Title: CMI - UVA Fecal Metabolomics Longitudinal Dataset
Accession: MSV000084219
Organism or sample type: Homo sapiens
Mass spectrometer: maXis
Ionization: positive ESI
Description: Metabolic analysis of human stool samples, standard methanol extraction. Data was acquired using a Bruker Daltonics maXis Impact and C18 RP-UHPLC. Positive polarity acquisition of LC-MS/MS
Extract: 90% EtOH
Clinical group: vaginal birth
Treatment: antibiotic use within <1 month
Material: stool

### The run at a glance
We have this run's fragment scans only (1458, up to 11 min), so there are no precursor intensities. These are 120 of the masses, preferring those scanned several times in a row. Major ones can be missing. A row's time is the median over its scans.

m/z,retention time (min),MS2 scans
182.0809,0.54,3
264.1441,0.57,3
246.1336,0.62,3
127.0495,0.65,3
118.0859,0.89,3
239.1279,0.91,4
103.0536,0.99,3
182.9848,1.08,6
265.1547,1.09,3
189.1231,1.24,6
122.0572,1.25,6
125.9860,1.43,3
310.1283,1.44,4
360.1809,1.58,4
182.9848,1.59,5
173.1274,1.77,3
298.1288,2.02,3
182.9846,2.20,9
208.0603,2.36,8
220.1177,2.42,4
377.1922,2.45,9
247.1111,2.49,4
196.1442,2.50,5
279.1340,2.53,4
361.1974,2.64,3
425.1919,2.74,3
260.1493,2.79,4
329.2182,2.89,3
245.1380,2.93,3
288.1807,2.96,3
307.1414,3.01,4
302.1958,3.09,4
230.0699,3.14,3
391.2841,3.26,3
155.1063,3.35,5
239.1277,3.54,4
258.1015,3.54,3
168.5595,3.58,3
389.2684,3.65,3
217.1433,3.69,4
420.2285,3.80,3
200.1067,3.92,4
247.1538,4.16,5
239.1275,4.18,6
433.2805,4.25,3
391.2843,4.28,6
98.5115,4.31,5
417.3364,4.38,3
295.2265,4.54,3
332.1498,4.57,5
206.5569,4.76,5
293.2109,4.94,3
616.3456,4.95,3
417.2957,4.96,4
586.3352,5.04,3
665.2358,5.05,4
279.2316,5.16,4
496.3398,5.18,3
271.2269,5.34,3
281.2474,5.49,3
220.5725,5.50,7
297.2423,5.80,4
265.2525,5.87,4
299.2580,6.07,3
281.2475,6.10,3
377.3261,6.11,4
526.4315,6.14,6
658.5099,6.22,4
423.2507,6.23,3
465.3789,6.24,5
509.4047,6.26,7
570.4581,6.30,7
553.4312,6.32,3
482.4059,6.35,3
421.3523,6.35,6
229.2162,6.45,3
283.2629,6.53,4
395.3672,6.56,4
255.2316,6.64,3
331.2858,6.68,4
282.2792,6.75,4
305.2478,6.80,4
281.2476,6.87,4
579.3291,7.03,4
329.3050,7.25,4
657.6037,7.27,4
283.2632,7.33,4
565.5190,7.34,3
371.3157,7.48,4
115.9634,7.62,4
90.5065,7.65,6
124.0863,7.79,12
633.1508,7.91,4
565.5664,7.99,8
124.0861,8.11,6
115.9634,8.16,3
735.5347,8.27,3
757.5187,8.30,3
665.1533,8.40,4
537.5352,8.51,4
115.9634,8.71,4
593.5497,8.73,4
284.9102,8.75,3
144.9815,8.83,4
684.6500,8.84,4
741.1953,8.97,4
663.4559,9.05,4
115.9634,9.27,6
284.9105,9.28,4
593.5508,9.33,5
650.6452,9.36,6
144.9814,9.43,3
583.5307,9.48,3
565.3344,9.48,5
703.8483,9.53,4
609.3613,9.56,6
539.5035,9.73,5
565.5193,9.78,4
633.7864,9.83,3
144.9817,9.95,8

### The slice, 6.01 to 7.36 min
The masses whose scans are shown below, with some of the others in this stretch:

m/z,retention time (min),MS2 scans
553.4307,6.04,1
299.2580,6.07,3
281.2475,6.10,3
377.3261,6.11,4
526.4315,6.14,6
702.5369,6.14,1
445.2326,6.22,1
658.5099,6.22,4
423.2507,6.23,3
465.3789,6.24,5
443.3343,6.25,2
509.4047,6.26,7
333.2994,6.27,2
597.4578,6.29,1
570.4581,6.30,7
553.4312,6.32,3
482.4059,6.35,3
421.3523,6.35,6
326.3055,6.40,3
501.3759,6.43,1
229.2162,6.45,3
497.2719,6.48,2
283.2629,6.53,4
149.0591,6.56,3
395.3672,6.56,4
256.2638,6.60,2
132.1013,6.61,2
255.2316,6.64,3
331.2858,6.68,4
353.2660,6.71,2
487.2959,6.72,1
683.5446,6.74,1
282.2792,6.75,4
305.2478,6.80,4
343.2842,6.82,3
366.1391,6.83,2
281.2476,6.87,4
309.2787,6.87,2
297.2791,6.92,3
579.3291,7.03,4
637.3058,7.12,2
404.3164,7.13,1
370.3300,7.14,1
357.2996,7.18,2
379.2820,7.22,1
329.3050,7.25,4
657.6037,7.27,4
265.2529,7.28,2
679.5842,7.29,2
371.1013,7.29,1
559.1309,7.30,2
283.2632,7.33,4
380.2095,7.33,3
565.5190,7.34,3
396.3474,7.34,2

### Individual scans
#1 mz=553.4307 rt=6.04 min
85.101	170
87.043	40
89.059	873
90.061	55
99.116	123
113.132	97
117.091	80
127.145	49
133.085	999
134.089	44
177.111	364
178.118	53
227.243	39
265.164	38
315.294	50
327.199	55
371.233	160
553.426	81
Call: Ion C29H61O9+, likely [M+H]+ of C29H60O9; structure open.
Peak formulas, by exact mass: 85.101 C6H13+; 89.059 C4H9O2+; 99.116 C7H15+; 113.132 C8H17+; 117.091 C6H13O2+; 133.085 C6H13O3+; 177.111 C8H17O4+; 553.426 C29H61O9+ (precursor)
Candidates for C29H60O9 [M+H]+, with the chance of each: CCCCCCCCCCCCCOCCOCCOCCOCCOCCOCCOCCOCCO (36%); CC(C)CCCCCCCCCCOCCOCCOCCOCCOCCOCCOCCOCCO (5%); something else (59%)

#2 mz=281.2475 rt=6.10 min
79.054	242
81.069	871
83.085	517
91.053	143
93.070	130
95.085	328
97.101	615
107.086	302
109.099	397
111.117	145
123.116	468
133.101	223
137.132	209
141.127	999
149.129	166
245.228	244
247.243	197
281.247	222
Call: Composition C18H33O2+; not identified further.
Peak formulas, by exact mass: 79.054 C6H7+; 81.069 C6H9+; 83.085 C6H11+; 91.053 C7H7+; 93.070 C7H9+; 95.085 C7H11+; 97.101 C7H13+; 111.117 C8H15+; 123.116 C9H15+; 133.101 C10H13+; 137.132 C10H17+; 141.127 C9H17O+; 281.247 C18H33O2+ (precursor)

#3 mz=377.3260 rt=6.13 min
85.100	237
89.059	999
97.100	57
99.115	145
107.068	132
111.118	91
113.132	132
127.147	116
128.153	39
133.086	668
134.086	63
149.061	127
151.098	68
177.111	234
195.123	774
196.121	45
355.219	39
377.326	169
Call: Tentative composition C21H45O5+. This ion alone may not settle the call.
Peak formulas, by exact mass: 85.100 C6H13+; 113.132 C8H17+; 127.147 C9H19+; 377.326 C21H45O5+ (precursor)

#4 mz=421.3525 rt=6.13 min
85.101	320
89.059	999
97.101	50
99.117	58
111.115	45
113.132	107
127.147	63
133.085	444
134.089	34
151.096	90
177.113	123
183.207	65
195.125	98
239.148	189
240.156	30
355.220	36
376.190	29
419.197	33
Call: Ion C23H49O6+, likely [M+H]+ of C23H48O6; structure open.
Peak formulas, by exact mass: 85.101 C6H13+; 97.101 C7H13+; 99.117 C7H15+; 111.115 C8H15+; 113.132 C8H17+; 127.147 C9H19+; 151.096 C6H15O4+; 239.148 C10H23O6+
Candidates for C23H48O6 [M+H]+, with the chance of each: 2-[2-[2-[2-(2-tridecoxyethoxy)ethoxy]ethoxy]ethoxy]ethanol, CCCCCCCCCCCCCOCCOCCOCCOCCOCCO (46%); CC(C)CC(C)CC(C)CC(C)COCCOCCOCCOCCOCCO (4%); CC(C)CC(C)CCCC(C)CCOCCOCCOCCOCCOCCO (3%); something else (47%)

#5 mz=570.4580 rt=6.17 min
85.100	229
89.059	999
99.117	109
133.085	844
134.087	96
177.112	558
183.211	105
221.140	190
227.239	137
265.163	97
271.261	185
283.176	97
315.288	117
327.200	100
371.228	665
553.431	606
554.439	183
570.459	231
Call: Ion C29H64NO9+, likely [M+NH4]+ of C29H60O9; structure open.
Peak formulas, by exact mass: 89.059 C4H9O2+; 99.117 C7H15+; 133.085 C6H13O3+; 177.112 C8H17O4+; 221.140 C13H19NO2+•; 265.163 C12H25O6+; 327.200 C14H31O8+; 570.459 C29H64NO9+ (precursor)
Candidates for C29H60O9 [M+NH4]+, with the chance of each: CCCCCCCCCCCCCOCCOCCOCCOCCOCCOCCOCCOCCO (33%); CC(C)CCCCCCCCCCOCCOCCOCCOCCOCCOCCOCCOCCO (7%); something else (60%)

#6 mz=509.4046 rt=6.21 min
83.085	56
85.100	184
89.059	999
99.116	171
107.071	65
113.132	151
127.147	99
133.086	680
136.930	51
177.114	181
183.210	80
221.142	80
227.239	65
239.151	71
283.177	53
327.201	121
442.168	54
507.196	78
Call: Ion C27H57O8+, likely [M+H]+ of C27H56O8; structure open. Class: Organooxygen compounds.
Peak formulas, by exact mass: 83.085 C6H11+; 85.100 C6H13+; 99.116 C7H15+; 113.132 C8H17+; 127.147 C9H19+; 183.210 C13H27+
Candidates for C27H56O8 [M+H]+, with the chance of each: CCCCCCCCCCCCCOCCOCCOCCOCCOCCOCCOCCO (13%); CC(C)CCCCCCCCCCOCCOCCOCCOCCOCCOCCOCCO (9%); something else (78%)

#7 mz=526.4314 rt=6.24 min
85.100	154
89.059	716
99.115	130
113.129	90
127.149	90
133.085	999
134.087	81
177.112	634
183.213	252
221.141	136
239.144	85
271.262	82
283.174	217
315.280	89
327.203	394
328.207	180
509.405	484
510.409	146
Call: Ion C27H60NO8+, likely [M+NH4]+ of C27H56O8; structure open.
Peak formulas, by exact mass: 85.100 C6H13+; 271.262 C17H35O2+; 283.174 C12H27O7+
Candidates for C27H56O8 [M+NH4]+, with the chance of each: CCCCCCCCCCCCCOCCOCCOCCOCCOCCOCCOCCO (23%); CC(C)CCCCCCCCCCOCCOCCOCCOCCOCCOCCOCCO (15%); something else (62%)

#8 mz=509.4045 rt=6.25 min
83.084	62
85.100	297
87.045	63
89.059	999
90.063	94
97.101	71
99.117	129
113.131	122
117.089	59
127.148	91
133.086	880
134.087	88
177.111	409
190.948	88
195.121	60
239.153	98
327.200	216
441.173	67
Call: Ion C27H57O8+, likely [M+H]+ of C27H56O8; structure open.
Peak formulas, by exact mass: 85.100 C6H13+; 97.101 C7H13+; 99.117 C7H15+; 113.131 C8H17+; 127.148 C9H19+; 195.121 C8H19O5+; 327.200 C14H31O8+
Candidates for C27H56O8 [M+H]+, with the chance of each: CCCCCCCCCCCCCOCCOCCOCCOCCOCCOCCOCCO (13%); CC(C)CCCCCCCCCCOCCOCCOCCOCCOCCOCCOCCO (9%); something else (78%)

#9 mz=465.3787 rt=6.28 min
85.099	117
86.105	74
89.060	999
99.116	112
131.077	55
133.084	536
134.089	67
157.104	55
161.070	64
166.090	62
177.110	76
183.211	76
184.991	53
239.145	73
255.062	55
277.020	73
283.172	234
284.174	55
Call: Tentative composition C25H53O7+.
Peak formulas, by exact mass: 99.116 C7H15+; 183.211 C13H27+
Candidates for C25H52O7 [M+H]+, with the chance of each: CCCCCCCCCCCCCOCCOCCOCCOCCOCCOCCO (32%); something else (68%)

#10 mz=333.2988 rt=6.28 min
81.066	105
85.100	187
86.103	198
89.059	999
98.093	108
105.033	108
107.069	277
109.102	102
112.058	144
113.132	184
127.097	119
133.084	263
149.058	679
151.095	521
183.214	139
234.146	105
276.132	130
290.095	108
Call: Composition C19H41O4+; not identified further. A better scan would help confirm this.

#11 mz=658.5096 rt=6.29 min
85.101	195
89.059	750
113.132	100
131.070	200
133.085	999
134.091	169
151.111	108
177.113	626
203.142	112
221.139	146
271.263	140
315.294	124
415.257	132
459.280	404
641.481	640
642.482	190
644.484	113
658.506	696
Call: Tentatively C13-Alcohol-10-ethoxylate, CCCCCCCCCCCCCOCCOCCOCCOCCOCCOCCOCCOCCOCCOCCO or a related isomer (C33H68O11, [M+NH4]+).
Peak formulas, by exact mass: 85.101 C6H13+; 89.059 C4H9O2+; 113.132 C8H17+; 131.070 C6H11O3+; 133.085 C6H13O3+; 151.111 C10H15O+; 203.142 C14H19O+; 221.139 C13H19NO2+•; 271.263 C17H35O2+; 641.481 C33H69O11+; 658.506 C33H72NO11+ (precursor)
Candidates for C33H68O11 [M+NH4]+, with the chance of each: C13-Alcohol-10-ethoxylate, CCCCCCCCCCCCCOCCOCCOCCOCCOCCOCCOCCOCCOCCOCCO (40%); CC(C)CCCCCCCCCCOCCOCCOCCOCCOCCOCCOCCOCCOCCOCCO (7%); something else (53%)

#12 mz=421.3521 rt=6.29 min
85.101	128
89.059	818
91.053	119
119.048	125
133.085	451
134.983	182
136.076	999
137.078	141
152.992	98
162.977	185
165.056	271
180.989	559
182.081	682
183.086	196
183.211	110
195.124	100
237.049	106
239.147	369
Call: Composition C23H49O6+; not identified further. A better scan would help confirm this. Some main peaks are unassigned, so the spectrum may be mixed.

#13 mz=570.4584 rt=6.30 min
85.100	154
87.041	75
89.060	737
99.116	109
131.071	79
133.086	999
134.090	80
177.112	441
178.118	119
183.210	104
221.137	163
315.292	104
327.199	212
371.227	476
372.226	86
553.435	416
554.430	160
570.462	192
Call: Ion C29H64NO9+, likely [M+NH4]+ of C29H60O9; structure open.
Peak formulas, by exact mass: 85.100 C6H13+; 89.060 C4H9O2+; 99.116 C7H15+; 131.071 C6H11O3+; 133.086 C6H13O3+; 177.112 C8H17O4+; 183.210 C13H27+; 221.137 C10H21O5+; 327.199 C14H31O8+; 371.227 C16H35O9+
Candidates for C29H60O9 [M+NH4]+, with the chance of each: CCCCCCCCCCCCCOCCOCCOCCOCCOCCOCCOCCOCCO (33%); CC(C)CCCCCCCCCCOCCOCCOCCOCCOCCOCCOCCOCCO (7%); something else (60%)

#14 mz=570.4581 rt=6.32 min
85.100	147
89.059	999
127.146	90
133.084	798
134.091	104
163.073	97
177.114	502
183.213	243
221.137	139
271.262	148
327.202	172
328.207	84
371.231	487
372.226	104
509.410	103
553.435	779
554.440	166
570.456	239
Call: Composition C29H64NO9+; not identified further. Class: Organooxygen compounds. A better scan would help confirm this.
Peak formulas, by exact mass: 85.100 C6H13+; 89.059 C4H9O2+; 133.084 C6H13O3+; 177.114 C11H15NO+•; 221.137 C10H21O5+; 271.262 C17H35O2+; 570.456 C29H64NO9+ (precursor)

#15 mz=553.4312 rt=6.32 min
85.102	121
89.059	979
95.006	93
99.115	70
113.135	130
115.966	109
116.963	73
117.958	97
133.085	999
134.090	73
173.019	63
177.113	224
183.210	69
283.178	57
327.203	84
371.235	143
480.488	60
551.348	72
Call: Appears at about the same time as scan 5, and together they fit one molecule, C29H60O9, as [M+NH4]+ there and [M+H]+ here. So this ion is probably C29H61O9+.
Peak formulas, by exact mass: 89.059 C4H9O2+; 133.085 C6H13O3+; 183.210 C13H27+

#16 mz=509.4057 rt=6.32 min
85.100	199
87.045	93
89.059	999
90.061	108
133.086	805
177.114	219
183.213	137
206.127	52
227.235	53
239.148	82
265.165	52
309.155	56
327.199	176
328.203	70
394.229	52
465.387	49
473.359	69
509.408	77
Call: Ion C27H57O8+, likely [M+H]+ of C27H56O8; structure open. Class: Organooxygen compounds. A better scan would help confirm this.
Peak formulas, by exact mass: 85.100 C6H13+; 227.235 C15H31O+; 239.148 C10H23O6+; 327.199 C14H31O8+; 509.408 C27H57O8+ (precursor)
Candidates for C27H56O8 [M+H]+, with the chance of each: CCCCCCCCCCCCCOCCOCCOCCOCCOCCOCCOCCO (14%); CCCCCCCCCCCC(C)OCCOCCOCCOCCOCCOCCOCCO (in silico) (6%); CC(C)CCCCCCCCCCOCCOCCOCCOCCOCCOCCOCCO (3%); something else (77%)

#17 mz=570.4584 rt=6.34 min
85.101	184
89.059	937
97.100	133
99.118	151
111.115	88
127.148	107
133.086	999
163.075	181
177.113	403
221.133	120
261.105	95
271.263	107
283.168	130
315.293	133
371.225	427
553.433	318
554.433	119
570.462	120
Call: Ion C29H64NO9+, likely [M+NH4]+ of C29H60O9; structure open. A better scan would help confirm this.
Peak formulas, by exact mass: 85.101 C6H13+; 89.059 C4H9O2+; 97.100 C7H13+; 127.148 C9H19+; 133.086 C6H13O3+; 163.075 C10H11O2+; 371.225 C16H35O9+
Candidates for C29H60O9 [M+NH4]+, with the chance of each: CCCCCCCCCCCCCOCCOCCOCCOCCOCCOCCOCCOCCO (23%); CC(C)CCCCCCCCCCOCCOCCOCCOCCOCCOCCOCCOCCO (8%); something else (69%)

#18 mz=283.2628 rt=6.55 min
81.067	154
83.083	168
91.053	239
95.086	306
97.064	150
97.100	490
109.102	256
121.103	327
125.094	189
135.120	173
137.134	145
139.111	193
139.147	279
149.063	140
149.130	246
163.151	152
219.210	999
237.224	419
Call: Ion C18H35O2+, likely [M+H]+ of C18H34O2; structure open.

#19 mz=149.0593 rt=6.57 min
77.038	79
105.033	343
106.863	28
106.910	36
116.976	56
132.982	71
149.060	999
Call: Ion C9H9O2+, likely [M+H]+ of C9H8O2; structure open.
Peak formulas, by exact mass: 77.038 C6H5+; 105.033 C7H5O+; 149.060 C9H9O2+ (precursor)
Candidates for C9H8O2 [M+H]+, with the chance of each: Cinnamic acid, O=C(O)C=Cc1ccccc1 (47%); something else (53%)

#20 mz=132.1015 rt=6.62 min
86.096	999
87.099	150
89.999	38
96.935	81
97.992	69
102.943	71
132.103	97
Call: Ion C6H14NO2+, likely [M+H]+ of C6H13NO2; structure open.
Peak formulas, by exact mass: 86.096 C5H12N+
Candidates for C6H13NO2 [M+H]+, with the chance of each: Leucine, CC(C)CC(N)C(=O)O (15%); something else (85%)

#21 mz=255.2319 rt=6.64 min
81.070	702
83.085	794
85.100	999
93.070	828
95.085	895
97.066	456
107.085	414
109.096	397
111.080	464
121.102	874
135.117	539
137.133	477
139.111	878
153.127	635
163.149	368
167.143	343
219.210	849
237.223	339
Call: Composition C16H31O2+; not identified further.
Peak formulas, by exact mass: 81.070 C6H9+; 83.085 C6H11+; 85.100 C6H13+; 93.070 C7H9+; 95.085 C7H11+; 107.085 C8H11+; 111.080 C7H11O+; 121.102 C9H13+; 135.117 C10H15+; 137.133 C10H17+; 139.111 C9H15O+; 153.127 C10H17O+; 167.143 C11H19O+; 219.210 C16H27+

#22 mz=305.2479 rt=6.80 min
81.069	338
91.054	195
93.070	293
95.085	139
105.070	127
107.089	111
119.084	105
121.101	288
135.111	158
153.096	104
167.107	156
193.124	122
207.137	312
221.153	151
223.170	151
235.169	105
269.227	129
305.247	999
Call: Composition C20H33O2+; not identified further.
Peak formulas, by exact mass: 81.069 C6H9+; 91.054 C7H7+; 93.070 C7H9+; 95.085 C7H11+; 119.084 C9H11+; 121.101 C9H13+; 167.107 C10H15O2+; 207.137 C13H19O2+; 221.153 C14H21O2+; 235.169 C15H23O2+; 305.247 C20H33O2+ (precursor)

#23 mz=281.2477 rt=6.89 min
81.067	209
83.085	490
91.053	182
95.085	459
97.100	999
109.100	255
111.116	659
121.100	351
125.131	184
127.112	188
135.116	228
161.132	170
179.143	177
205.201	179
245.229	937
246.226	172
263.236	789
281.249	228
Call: Composition C18H33O2+; not identified further.
Peak formulas, by exact mass: 83.085 C6H11+; 91.053 C7H7+; 95.085 C7H11+; 97.100 C7H13+; 109.100 C8H13+; 111.116 C8H15+; 125.131 C9H17+; 127.112 C8H15O+; 135.116 C10H15+; 179.143 C12H19O+; 263.236 C18H31O+; 281.249 C18H33O2+ (precursor)

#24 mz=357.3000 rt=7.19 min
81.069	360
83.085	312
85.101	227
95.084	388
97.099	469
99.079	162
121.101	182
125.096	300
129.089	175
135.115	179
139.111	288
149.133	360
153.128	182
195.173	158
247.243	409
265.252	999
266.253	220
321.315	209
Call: Ion C21H41O4+, likely [M+H]+ of C21H40O4; structure open.
Peak formulas, by exact mass: 81.069 C6H9+; 83.085 C6H11+; 85.101 C6H13+; 95.084 C7H11+; 99.079 C6H11O+; 121.101 C9H13+; 125.096 C8H13O+; 139.111 C9H15O+; 149.133 C11H17+; 153.128 C10H17O+; 195.173 C13H23O+; 265.252 C18H33O+

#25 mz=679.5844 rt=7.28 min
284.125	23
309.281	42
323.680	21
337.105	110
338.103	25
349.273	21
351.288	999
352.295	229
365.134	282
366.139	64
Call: Composition C40H80NaO6+; not identified further.
Peak formulas, by exact mass: 351.288 C22H39O3+

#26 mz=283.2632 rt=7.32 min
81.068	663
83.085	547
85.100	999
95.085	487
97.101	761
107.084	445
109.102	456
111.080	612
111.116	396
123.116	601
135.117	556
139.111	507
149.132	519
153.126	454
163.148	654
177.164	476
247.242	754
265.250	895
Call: Composition C18H35O2+; not identified further.
Peak formulas, by exact mass: 83.085 C6H11+; 85.100 C6H13+; 95.085 C7H11+; 97.101 C7H13+; 107.084 C8H11+; 111.080 C7H11O+; 111.116 C8H15+; 123.116 C9H15+; 135.117 C10H15+; 139.111 C9H15O+; 149.132 C11H17+; 153.126 C10H17O+; 265.250 C18H33O+

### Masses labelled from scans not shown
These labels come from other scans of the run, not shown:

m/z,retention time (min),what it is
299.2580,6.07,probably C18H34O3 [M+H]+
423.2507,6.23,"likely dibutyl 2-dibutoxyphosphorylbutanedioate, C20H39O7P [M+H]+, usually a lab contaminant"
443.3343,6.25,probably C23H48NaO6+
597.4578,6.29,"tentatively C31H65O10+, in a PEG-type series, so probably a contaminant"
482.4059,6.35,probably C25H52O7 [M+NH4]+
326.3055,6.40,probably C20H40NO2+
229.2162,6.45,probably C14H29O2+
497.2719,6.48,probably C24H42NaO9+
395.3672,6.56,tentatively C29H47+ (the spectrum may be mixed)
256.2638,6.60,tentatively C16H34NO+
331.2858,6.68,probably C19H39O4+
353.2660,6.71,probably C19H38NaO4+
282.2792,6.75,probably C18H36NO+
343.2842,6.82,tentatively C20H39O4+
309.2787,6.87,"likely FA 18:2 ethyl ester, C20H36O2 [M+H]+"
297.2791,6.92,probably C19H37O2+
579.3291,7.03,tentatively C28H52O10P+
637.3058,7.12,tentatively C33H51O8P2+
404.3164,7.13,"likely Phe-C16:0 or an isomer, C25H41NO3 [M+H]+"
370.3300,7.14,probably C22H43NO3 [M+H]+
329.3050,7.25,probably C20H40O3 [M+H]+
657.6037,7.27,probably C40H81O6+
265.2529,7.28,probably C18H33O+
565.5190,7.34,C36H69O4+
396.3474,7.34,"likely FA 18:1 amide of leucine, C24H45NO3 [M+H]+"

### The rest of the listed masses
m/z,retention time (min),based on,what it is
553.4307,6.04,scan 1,"probably C29H60O9 [M+H]+, in a PEG-type series, so probably a contaminant"
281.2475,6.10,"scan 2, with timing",probably [M+H-H2O]+ of the molecule that gives 299.2580 (C18H34O3)
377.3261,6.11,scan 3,"tentatively C21H45O5+, in a PEG-type series, so probably a contaminant"
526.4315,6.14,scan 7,probably C27H56O8 [M+NH4]+
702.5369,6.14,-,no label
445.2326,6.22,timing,"probably [M+Na]+ of the molecule that gives 423.2507 (likely dibutyl 2-dibutoxyphosphorylbutanedioate), usually a lab contaminant"
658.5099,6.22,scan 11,"tentatively C13-Alcohol-10-ethoxylate or an isomer, C33H68O11 [M+NH4]+, usually a lab contaminant"
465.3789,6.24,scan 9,"tentatively C25H53O7+, in a PEG-type series, so probably a contaminant"
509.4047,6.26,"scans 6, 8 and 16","probably C27H56O8 [M+H]+, in a PEG-type series, so probably a contaminant"
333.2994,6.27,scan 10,"probably C19H41O4+, in a PEG-type series, so probably a contaminant"
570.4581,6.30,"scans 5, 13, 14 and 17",probably C29H60O9 [M+NH4]+
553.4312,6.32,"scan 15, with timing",probably [M+H]+ of the molecule that gives 570.4581 (C29H60O9)
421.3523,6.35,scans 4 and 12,"probably C23H48O6 [M+H]+, in a PEG-type series, so probably a contaminant"
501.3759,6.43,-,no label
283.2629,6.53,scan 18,probably C18H34O2 [M+H]+
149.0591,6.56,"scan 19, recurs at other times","probably C9H8O2 [M+H]+ (perhaps background, or a peak's tail)"
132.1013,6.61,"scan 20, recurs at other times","probably C6H13NO2 [M+H]+ (perhaps background, or a peak's tail)"
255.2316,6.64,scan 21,C16H31O2+
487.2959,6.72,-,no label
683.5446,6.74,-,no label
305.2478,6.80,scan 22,C20H33O2+
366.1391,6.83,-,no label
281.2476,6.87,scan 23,C18H33O2+
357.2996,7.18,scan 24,probably C21H40O4 [M+H]+
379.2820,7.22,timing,probably [M+Na]+ of the molecule that gives 357.2996 (C21H40O4)
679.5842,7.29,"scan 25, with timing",probably [2M+Na]+ of the molecule that gives 329.3050 (C20H40O3)
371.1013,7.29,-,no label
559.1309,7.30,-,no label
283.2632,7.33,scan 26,C18H35O2+
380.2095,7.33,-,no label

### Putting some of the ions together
- At 6.07 min, 2 masses probably come from one molecule, C18H34O3: 299.2580 [M+H]+ and 281.2475 [M+H-H2O]+.
- At 6.23 min, 2 masses probably come from one molecule, likely dibutyl 2-dibutoxyphosphorylbutanedioate (C20H39O7P), usually a lab contaminant: 423.2507 [M+H]+ and 445.2326 [M+Na]+.
- At 6.30 min, 2 masses probably come from one molecule, C29H60O9: 570.4581 [M+NH4]+ and 553.4312 [M+H]+.
- At 7.18 min, 2 masses probably come from one molecule, C21H40O4: 357.2996 [M+H]+ and 379.2820 [M+Na]+.
- At 7.25 min, 2 masses probably come from one molecule, C20H40O3: 329.3050 [M+H]+ and 679.5842 [2M+Na]+.